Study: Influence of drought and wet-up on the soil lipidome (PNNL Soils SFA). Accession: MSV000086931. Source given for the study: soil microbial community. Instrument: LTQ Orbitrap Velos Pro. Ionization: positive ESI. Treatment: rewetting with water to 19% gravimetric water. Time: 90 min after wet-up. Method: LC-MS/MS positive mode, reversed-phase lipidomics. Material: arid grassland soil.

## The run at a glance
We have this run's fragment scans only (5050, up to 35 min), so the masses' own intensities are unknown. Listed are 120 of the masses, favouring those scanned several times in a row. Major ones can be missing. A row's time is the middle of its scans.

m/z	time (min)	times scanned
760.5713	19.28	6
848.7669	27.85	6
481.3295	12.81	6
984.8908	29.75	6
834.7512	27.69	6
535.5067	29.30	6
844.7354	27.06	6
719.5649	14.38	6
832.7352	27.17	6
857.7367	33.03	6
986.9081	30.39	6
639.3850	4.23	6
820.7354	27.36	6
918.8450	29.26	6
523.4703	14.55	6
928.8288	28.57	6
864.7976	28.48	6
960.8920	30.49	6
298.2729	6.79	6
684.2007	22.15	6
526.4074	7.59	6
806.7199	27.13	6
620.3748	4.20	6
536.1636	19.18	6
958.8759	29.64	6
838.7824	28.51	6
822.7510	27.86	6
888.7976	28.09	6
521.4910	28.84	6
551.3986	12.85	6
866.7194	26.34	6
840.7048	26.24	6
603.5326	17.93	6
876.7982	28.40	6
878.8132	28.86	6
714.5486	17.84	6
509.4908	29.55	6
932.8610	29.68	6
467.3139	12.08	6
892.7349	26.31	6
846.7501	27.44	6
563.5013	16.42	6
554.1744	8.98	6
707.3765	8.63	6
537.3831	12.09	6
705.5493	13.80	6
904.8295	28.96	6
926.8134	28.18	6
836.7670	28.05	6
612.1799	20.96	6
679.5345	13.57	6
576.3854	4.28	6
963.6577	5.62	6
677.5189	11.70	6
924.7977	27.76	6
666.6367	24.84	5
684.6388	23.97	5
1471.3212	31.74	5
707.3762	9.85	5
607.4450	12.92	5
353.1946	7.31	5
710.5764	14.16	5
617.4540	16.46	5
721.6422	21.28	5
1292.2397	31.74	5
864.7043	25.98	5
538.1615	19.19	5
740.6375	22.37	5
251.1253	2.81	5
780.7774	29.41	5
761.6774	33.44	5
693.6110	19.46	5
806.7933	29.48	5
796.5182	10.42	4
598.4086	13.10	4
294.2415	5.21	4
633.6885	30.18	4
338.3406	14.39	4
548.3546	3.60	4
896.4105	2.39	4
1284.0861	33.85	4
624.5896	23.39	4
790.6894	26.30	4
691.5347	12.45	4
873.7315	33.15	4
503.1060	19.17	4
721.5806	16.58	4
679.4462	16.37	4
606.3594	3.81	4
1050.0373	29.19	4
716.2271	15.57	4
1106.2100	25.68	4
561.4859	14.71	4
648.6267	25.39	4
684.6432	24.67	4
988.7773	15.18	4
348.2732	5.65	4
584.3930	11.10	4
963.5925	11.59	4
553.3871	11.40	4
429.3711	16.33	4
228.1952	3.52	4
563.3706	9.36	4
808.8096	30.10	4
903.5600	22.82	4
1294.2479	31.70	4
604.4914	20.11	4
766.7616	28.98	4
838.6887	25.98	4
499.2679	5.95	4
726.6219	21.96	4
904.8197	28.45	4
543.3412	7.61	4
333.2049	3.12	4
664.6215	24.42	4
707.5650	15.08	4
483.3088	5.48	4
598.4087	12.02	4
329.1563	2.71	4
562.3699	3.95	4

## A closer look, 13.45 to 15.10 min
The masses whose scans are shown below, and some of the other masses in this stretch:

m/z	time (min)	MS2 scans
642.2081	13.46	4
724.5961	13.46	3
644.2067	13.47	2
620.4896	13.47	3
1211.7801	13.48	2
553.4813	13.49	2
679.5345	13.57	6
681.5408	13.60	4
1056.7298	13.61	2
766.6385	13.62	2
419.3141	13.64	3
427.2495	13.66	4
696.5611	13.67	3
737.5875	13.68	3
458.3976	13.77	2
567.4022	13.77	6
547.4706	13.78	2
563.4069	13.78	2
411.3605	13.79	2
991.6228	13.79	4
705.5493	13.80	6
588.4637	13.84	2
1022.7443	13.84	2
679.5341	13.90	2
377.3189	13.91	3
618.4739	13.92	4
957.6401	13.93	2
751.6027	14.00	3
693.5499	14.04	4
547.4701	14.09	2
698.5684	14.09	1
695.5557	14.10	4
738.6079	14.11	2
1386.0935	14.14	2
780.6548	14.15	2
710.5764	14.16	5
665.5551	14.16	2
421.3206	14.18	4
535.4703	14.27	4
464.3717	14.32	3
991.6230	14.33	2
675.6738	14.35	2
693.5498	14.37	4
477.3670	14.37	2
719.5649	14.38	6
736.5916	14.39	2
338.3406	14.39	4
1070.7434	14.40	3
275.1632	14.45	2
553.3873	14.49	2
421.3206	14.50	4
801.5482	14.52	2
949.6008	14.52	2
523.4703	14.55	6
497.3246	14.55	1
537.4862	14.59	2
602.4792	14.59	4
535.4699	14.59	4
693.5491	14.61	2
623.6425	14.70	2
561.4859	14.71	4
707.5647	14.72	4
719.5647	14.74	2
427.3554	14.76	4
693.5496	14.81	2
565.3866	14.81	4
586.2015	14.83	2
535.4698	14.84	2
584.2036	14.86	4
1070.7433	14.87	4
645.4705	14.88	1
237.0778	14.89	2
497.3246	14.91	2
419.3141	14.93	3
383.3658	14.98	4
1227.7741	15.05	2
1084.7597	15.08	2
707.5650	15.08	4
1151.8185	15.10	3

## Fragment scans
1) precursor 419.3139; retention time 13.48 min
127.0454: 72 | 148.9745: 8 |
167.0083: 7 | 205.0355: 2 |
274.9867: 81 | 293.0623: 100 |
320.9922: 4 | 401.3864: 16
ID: Composition C26H43O4+; not identified further. A better scan would help confirm this. Some main peaks are unassigned, so the spectrum may be mixed.

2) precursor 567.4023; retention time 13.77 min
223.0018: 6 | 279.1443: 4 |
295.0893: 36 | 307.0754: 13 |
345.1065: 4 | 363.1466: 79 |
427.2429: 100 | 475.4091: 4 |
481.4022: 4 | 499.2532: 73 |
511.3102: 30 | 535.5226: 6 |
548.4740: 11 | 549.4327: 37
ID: Composition C36H55O5+; not identified further. A better scan would help confirm this. Some main peaks are unassigned, so the spectrum may be mixed.

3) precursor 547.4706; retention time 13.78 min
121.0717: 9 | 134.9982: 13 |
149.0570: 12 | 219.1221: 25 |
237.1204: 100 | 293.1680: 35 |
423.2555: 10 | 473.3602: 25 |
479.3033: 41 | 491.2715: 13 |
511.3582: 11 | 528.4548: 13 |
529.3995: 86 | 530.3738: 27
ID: Composition C35H63O4+; not identified further. A better scan would help confirm this. Some main peaks are unassigned, so the spectrum may be mixed.

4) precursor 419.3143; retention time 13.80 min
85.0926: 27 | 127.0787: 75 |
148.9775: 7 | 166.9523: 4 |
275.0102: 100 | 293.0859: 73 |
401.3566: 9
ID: Ion formula probably C26H43O4+. A better scan would help confirm this. Some main peaks are unassigned, so the spectrum may be mixed.

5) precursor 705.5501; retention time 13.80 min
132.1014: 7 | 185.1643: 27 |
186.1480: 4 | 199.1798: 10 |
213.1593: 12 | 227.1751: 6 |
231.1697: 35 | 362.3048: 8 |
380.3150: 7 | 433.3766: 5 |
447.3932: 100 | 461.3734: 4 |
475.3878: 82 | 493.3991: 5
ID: Small ions: 132.1014 C6H14NO2+. Formula candidates: C38H78N2O7P+, score 0.41.

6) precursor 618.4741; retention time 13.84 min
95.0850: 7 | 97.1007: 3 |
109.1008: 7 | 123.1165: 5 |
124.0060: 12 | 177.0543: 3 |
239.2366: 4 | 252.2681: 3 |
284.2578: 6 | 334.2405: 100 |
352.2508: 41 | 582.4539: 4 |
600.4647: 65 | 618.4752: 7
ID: Tentatively CCCCCCCCCCCC=CCCCCCCC(O)C(=O)NC(CS(=O)(=O)O)C(O)CCCCCCCCCC or a related isomer (C34H67NO6S, [M+H]+). Likely class: Fatty Acyls.
Assigned peaks:
- 618.4752 precursor
- 600.4647 C34H66NO5S+ loss of H2O
- 352.2508 C17H38NO4S+
- 334.2405 C17H36NO3S+
- 284.2578 C17H34NO2+
- 124.0060 C2H6NO3S+
- 123.1165 C9H15+
- 109.1008 C8H13+
- 95.0850 C7H11+

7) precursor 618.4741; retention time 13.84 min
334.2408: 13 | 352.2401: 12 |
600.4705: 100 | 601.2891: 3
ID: Composition C34H68NO6S+; not identified further. A better scan would help confirm this.

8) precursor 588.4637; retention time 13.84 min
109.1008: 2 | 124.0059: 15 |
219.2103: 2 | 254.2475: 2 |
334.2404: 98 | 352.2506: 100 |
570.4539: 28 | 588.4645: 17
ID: Tentatively CCCCCCC=CCCCCCCCC(=O)NC(CS(=O)(=O)O)C(O)CCCCCCCCCCCCCC or a related isomer (C33H65NO5S, [M+H]+).
Assigned peaks:
- 588.4645 precursor
- 570.4539 C33H64NO4S+ loss of H2O
- 352.2506 C17H38NO4S+
- 334.2404 C17H36NO3S+
- 124.0059 C2H6NO3S+

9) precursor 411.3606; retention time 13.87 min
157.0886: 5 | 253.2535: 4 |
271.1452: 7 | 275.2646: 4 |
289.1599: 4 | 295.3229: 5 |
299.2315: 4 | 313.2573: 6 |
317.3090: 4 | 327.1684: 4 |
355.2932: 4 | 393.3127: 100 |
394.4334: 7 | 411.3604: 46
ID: Ion formula probably C29H47O+. A better scan would help confirm this. Some main peaks are unassigned, so the spectrum may be mixed.

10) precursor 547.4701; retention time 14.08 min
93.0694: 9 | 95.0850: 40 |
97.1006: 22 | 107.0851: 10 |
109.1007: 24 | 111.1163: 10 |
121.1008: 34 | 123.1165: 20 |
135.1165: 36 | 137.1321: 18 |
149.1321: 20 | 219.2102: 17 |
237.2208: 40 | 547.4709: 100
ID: Composition C35H63O4+; not identified further. Likely class: Glycerolipids.
Assigned peaks:
- 547.4709 precursor
- 237.2208 C16H29O+
- 219.2102 C16H27+
- 149.1321 C11H17+
- 137.1321 C10H17+
- 135.1165 C10H15+
- 123.1165 C9H15+
- 121.1008 C9H13+
- 111.1163 C8H15+
- 109.1007 C8H13+
- 107.0851 C8H11+
- 97.1006 C7H13+
- 95.0850 C7H11+
- 93.0694 C7H9+

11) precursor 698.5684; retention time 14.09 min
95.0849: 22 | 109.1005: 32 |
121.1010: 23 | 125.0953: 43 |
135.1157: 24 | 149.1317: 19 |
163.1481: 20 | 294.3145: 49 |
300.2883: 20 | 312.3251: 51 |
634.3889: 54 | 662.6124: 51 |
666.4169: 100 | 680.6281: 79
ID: Small ions: 163.1481 C12H19+, 149.1317 C11H17+, 135.1157 C10H15+, 121.1010 C9H13+, 109.1005 C8H13+, 95.0849 C7H11+.

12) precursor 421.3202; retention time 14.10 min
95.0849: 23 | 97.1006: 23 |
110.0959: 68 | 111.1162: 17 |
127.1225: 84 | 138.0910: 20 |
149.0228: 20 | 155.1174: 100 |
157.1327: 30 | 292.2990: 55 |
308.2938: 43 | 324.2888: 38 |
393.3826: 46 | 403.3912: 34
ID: Small ions: 155.1174 C8H15N2O+, 138.0910 C8H12NO+, 127.1225 C7H15N2+, 111.1162 C8H15+, 110.0959 C7H12N+, 97.1006 C7H13+, 95.0849 C7H11+. Formula candidates: C28H41N2O+, score 0.17.

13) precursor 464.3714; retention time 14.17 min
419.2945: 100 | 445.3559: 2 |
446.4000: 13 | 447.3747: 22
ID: Composition C28H50NO4+; not identified further. A better scan would help confirm this. Some main peaks are unassigned, so the spectrum may be mixed.

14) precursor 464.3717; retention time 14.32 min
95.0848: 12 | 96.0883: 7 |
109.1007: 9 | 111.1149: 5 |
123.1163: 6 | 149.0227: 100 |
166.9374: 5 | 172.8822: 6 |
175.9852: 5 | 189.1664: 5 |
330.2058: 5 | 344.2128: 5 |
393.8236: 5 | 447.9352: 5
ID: Composition C28H50NO4+; not identified further. Likely class: Benzene and substituted derivatives.
Assigned peaks:
- 149.0227 C8H5O3+
- 123.1163 C9H15+
- 109.1007 C8H13+
- 95.0848 C7H11+

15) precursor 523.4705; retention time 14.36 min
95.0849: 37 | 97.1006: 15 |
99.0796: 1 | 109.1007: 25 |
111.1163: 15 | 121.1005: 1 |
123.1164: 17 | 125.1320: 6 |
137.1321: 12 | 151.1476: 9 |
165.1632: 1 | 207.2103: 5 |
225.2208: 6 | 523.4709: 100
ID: Composition C33H63O4+; not identified further.
Assigned peaks:
- 523.4709 precursor
- 225.2208 C15H29O+
- 207.2103 C15H27+
- 151.1476 C11H19+
- 137.1321 C10H17+
- 125.1320 C9H17+
- 123.1164 C9H15+
- 111.1163 C8H15+
- 109.1007 C8H13+
- 97.1006 C7H13+
- 95.0849 C7H11+

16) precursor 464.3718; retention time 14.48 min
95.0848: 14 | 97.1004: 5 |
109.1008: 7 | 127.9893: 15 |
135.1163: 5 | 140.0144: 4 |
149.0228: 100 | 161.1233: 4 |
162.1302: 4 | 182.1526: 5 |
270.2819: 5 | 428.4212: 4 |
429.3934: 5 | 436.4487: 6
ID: Composition C28H50NO4+; not identified further. Likely class: Benzene and substituted derivatives.
Assigned peaks:
- 182.1526 C11H20NO+
- 149.0228 C8H5O3+
- 135.1163 C10H15+
- 109.1008 C8H13+
- 97.1004 C7H13+
- 95.0848 C7H11+

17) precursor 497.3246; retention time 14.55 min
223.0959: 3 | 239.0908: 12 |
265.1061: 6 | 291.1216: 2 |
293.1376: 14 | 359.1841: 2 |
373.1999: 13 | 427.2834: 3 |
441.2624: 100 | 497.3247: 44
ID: Level 4: C31H45O5+.
Assigned peaks:
- 497.3247 precursor
- 441.2624 C27H37O5+ loss of C4H8
- 373.1999 C22H29O5+
- 293.1376 C16H21O5+
- 265.1061 C14H17O5+
- 239.0908 C12H15O5+

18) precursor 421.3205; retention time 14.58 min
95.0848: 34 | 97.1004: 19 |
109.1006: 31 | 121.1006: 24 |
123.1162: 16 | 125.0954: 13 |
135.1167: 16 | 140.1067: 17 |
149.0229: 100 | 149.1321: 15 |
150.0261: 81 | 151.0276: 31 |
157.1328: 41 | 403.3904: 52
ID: Small ions: 149.1321 C11H17+, 140.1067 C8H14NO+, 135.1167 C10H15+, 123.1162 C9H15+, 121.1006 C9H13+, 109.1006 C8H13+, 97.1004 C7H13+, 95.0848 C7H11+.

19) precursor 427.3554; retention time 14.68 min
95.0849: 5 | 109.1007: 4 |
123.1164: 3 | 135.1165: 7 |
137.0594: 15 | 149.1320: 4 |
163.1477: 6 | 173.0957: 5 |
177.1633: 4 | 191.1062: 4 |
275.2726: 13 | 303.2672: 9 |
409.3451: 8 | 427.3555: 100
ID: Composition C29H47O2+; not identified further. Likely class: Steroids and steroid derivatives.
Assigned peaks:
- 427.3555 precursor
- 409.3451 C29H45O+ loss of H2O
- 303.2672 C21H35O+
- 275.2726 C20H35+
- 191.1062 C12H15O2+
- 177.1633 C13H21+
- 173.0957 C12H13O+
- 163.1477 C12H19+
- 149.1320 C11H17+
- 137.0594 C8H9O2+
- 135.1165 C10H15+
- 123.1164 C9H15+
- 109.1007 C8H13+
- 95.0849 C7H11+

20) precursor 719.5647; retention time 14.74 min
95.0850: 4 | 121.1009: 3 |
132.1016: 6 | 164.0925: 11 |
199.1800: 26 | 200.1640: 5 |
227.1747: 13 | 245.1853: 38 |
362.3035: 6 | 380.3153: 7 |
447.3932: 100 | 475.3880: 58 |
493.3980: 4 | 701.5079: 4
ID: Small ions: 164.0925 C7H10N5+, 132.1016 C6H14NO2+.

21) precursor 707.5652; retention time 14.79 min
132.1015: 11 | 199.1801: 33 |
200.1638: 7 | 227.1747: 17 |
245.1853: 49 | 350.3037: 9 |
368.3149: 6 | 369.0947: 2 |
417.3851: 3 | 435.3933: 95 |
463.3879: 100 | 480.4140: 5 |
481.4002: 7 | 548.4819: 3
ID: Small ions: 132.1015 C6H14NO2+. Formula candidates: C38H80N2O7P+, score 0.13.

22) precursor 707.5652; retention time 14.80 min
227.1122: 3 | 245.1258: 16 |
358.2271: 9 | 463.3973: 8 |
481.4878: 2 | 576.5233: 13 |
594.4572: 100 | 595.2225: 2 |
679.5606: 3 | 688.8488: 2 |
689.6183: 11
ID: Formula candidates: C38H80N2O7P+, score 0.20.

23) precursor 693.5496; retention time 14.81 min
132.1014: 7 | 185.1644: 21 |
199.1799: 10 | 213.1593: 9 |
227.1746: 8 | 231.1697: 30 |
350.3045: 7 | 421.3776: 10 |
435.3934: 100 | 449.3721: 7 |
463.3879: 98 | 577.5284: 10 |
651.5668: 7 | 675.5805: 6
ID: Small ions: 132.1014 C6H14NO2+. Formula candidates: C39H73N4O6+, score 0.08.

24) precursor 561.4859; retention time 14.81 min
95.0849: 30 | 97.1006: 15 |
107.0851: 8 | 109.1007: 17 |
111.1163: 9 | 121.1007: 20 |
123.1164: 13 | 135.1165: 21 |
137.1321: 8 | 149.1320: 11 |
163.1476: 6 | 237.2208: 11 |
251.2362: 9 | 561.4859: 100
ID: Ion formula probably C36H65O4+.
Assigned peaks:
- 561.4859 precursor
- 251.2362 C17H31O+
- 237.2208 C16H29O+
- 163.1476 C12H19+
- 149.1320 C11H17+
- 137.1321 C10H17+
- 135.1165 C10H15+
- 123.1164 C9H15+
- 121.1007 C9H13+
- 111.1163 C8H15+
- 109.1007 C8H13+
- 107.0851 C8H11+
- 97.1006 C7H13+
- 95.0849 C7H11+

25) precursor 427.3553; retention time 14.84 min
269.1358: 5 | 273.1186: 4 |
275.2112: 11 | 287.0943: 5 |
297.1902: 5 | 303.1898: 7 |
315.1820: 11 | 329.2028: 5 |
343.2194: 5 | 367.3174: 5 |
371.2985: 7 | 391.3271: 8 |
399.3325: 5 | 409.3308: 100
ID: Composition C29H47O2+; not identified further. A better scan would help confirm this. Some main peaks are unassigned, so the spectrum may be mixed.

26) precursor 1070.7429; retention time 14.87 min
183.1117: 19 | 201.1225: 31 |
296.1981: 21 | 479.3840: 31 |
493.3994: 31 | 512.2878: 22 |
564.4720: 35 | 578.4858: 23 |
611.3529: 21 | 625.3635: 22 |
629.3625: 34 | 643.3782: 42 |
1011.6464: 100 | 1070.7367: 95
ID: Unknown.

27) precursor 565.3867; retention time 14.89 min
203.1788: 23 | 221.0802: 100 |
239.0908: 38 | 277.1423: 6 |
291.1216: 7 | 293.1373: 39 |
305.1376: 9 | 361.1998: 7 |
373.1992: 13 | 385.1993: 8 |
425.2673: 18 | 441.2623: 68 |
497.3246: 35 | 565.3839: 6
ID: Likely formula C36H52O5 ([M+H]+, ion C36H53O5+).
Assigned peaks:
- 565.3839 precursor
- 497.3246 C31H45O5+ loss of C5H8
- 441.2623 C27H37O5+
- 425.2673 C27H37O4+
- 385.1993 C23H29O5+
- 373.1992 C22H29O5+
- 361.1998 C21H29O5+
- 305.1376 C17H21O5+
- 293.1373 C16H21O5+
- 291.1216 C16H19O5+
- 277.1423 C16H21O4+
- 239.0908 C12H15O5+
- 221.0802 C12H13O4+
- 203.1788 C15H23+
Ranked candidates for C36H52O5 [M+H]+:
- CCC(C)C(=O)C12C(=O)C3=C(OC(C)(C)C4OC34)C(CC=C(C)C)(CC(CC=C(C)C)C1(C)CCC=C(C)C)C2=O (in silico), p=0.14
- none of these, p=0.86

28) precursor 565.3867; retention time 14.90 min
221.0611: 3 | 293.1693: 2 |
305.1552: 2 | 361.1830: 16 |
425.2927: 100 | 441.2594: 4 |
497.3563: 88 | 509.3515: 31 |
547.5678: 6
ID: Ion formula probably C36H53O5+. A better scan would help confirm this. Some main peaks are unassigned, so the spectrum may be mixed.

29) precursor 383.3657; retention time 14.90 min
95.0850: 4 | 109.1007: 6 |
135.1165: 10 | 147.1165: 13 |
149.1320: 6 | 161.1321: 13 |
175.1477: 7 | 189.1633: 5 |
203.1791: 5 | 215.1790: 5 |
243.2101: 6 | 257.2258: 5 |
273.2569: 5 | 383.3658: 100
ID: Composition C28H47+; not identified further. Likely class: Steroids and steroid derivatives.
Assigned peaks:
- 383.3658 precursor
- 273.2569 C20H33+
- 257.2258 C19H29+
- 243.2101 C18H27+
- 215.1790 C16H23+
- 203.1791 C15H23+
- 189.1633 C14H21+
- 175.1477 C13H19+
- 161.1321 C12H17+
- 149.1320 C11H17+
- 147.1165 C11H15+
- 135.1165 C10H15+
- 109.1007 C8H13+
- 95.0850 C7H11+

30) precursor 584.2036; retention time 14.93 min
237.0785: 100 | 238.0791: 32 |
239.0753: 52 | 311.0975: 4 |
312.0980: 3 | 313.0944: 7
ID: Formula candidates: C29H34N3O8S+, score 0.15.

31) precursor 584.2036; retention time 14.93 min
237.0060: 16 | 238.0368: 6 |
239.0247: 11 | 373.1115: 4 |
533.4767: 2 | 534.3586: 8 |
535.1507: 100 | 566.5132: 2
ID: Formula candidates: C29H34N3O8S+, score 0.12.

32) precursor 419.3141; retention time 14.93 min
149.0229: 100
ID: Likely formula C26H42O4 ([M+H]+, ion C26H43O4+). Likely class: Benzene and substituted derivatives. A better scan would help confirm this.
Assigned peaks:
- 149.0229 C8H5O3+
Ranked candidates for C26H42O4 [M+H]+:
- Diisononyl phthalate, CC(C)CCCCCCOC(=O)c1ccccc1C(=O)OCCCCCCC(C)C, p=0.24
- Octyl decyl phthalate, CCCCCCCCCCOC(=O)c1ccccc1C(=O)OCCCCCCCC, p=0.05
- Dinonyl phthalate, CCCCCCCCCOC(=O)c1ccccc1C(=O)OCCCCCCCCC, p=0.03
- none of these, p=0.68

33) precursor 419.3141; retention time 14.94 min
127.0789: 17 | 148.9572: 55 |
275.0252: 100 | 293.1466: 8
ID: Ion formula probably C26H43O4+. Some main peaks are unassigned, so the spectrum may be mixed.

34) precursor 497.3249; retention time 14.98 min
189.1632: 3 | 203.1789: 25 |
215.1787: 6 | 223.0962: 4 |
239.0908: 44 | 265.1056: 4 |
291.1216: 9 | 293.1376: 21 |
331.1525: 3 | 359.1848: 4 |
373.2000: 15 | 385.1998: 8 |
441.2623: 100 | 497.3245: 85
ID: The ion is best explained as C31H45O5+.
Assigned peaks:
- 497.3245 precursor
- 441.2623 C27H37O5+ loss of C4H8
- 385.1998 C23H29O5+
- 373.2000 C22H29O5+
- 293.1376 C16H21O5+
- 291.1216 C16H19O5+
- 239.0908 C12H15O5+
- 215.1787 C16H23+
- 203.1789 C15H23+

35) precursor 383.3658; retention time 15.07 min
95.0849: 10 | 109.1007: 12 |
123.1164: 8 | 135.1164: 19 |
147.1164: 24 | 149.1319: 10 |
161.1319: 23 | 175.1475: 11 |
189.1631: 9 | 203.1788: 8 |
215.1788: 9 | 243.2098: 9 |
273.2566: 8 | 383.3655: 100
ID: Composition C28H47+; not identified further. Likely class: Steroids and steroid derivatives.
Assigned peaks:
- 383.3655 precursor
- 273.2566 C20H33+
- 243.2098 C18H27+
- 215.1788 C16H23+
- 203.1788 C15H23+
- 189.1631 C14H21+
- 175.1475 C13H19+
- 161.1319 C12H17+
- 149.1319 C11H17+
- 147.1164 C11H15+
- 135.1164 C10H15+
- 123.1164 C9H15+
- 109.1007 C8H13+
- 95.0849 C7H11+
Ranked candidates:
- Campesterol, CC(C)C(C)CCC(C)C1CCC2C3CC=C4CC(O)CCC4(C)C3CCC12C as [M+H-H2O]+, p=0.26
- 6alpha-hydroxycampestanol, CC(C)C(C)CCC(C)C1CCC2C3CC(O)C4CC(O)CCC4(C)C3CCC12C as [M+H-2H2O]+, p=0.04
- none of these, p=0.70

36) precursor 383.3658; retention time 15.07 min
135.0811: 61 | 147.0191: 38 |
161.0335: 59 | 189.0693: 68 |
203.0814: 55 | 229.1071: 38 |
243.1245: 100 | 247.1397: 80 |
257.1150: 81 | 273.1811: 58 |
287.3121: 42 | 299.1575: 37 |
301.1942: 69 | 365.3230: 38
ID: Composition C28H47+; not identified further. A better scan would help confirm this. Some main peaks are unassigned, so the spectrum may be mixed.

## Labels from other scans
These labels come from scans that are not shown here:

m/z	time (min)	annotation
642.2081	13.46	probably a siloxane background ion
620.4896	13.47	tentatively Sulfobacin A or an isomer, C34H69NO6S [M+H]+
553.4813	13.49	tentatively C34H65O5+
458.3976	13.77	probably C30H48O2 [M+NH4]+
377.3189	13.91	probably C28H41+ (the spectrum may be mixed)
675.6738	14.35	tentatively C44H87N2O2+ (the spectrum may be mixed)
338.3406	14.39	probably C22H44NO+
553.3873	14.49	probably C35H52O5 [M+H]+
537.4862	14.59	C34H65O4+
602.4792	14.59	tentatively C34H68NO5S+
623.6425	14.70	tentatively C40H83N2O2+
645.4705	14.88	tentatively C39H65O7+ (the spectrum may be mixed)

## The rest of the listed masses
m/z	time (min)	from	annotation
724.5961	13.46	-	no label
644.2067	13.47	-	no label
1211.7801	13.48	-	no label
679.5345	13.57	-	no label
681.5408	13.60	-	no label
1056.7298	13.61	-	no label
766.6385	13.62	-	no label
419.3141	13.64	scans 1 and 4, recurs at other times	probably C26H43O4+ (the spectrum may be mixed) (perhaps background, or a peak's tail)
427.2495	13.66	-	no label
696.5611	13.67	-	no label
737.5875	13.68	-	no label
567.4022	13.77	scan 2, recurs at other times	probably C36H55O5+ (the spectrum may be mixed) (perhaps background, or a peak's tail)
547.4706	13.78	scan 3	probably C35H63O4+ (the spectrum may be mixed)
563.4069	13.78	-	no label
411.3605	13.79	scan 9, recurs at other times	tentatively C29H47O+ (the spectrum may be mixed) (perhaps background, or a peak's tail)
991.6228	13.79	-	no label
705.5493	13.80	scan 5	no label
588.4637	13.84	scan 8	tentatively CCCCCCC=CCCCCCCCC(=O)NC(CS(=O)(=O)O)C(O)CCCCCCCCCCCCCC or an isomer, C33H65NO5S [M+H]+
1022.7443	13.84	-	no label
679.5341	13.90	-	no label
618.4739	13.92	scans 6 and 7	tentatively CCCCCCCCCCCC=CCCCCCCC(O)C(=O)NC(CS(=O)(=O)O)C(O)CCCCCCCCCC or an isomer, C34H67NO6S [M+H]+
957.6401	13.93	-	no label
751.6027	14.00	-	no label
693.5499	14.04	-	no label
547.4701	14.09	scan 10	C35H63O4+
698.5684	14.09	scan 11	no label
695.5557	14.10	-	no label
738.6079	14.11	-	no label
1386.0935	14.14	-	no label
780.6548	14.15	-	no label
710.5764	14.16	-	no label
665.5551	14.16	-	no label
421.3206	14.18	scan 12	no label
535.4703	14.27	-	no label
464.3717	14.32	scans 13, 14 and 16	probably C28H50NO4+ (the spectrum may be mixed)
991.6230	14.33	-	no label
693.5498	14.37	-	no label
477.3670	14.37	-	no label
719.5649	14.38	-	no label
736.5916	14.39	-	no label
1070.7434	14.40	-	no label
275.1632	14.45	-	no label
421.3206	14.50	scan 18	no label
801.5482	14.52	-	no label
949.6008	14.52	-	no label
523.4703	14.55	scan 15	C33H63O4+
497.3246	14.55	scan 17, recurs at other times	C31H45O5+ (perhaps background, or a peak's tail)
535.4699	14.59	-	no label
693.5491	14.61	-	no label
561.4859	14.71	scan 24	tentatively C36H65O4+
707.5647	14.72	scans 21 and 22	no label
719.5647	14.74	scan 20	no label
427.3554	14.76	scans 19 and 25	C29H47O2+
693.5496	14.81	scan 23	no label
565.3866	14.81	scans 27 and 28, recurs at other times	probably C36H52O5 [M+H]+ (perhaps background, or a peak's tail)
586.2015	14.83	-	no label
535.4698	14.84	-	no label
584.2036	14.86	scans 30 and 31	no label
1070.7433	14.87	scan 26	no label
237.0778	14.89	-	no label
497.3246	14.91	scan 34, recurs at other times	C31H45O5+ (perhaps background, or a peak's tail)
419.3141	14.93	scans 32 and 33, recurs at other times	probably C26H42O4 [M+H]+ (perhaps background, or a peak's tail)
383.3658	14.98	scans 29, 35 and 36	C28H47+
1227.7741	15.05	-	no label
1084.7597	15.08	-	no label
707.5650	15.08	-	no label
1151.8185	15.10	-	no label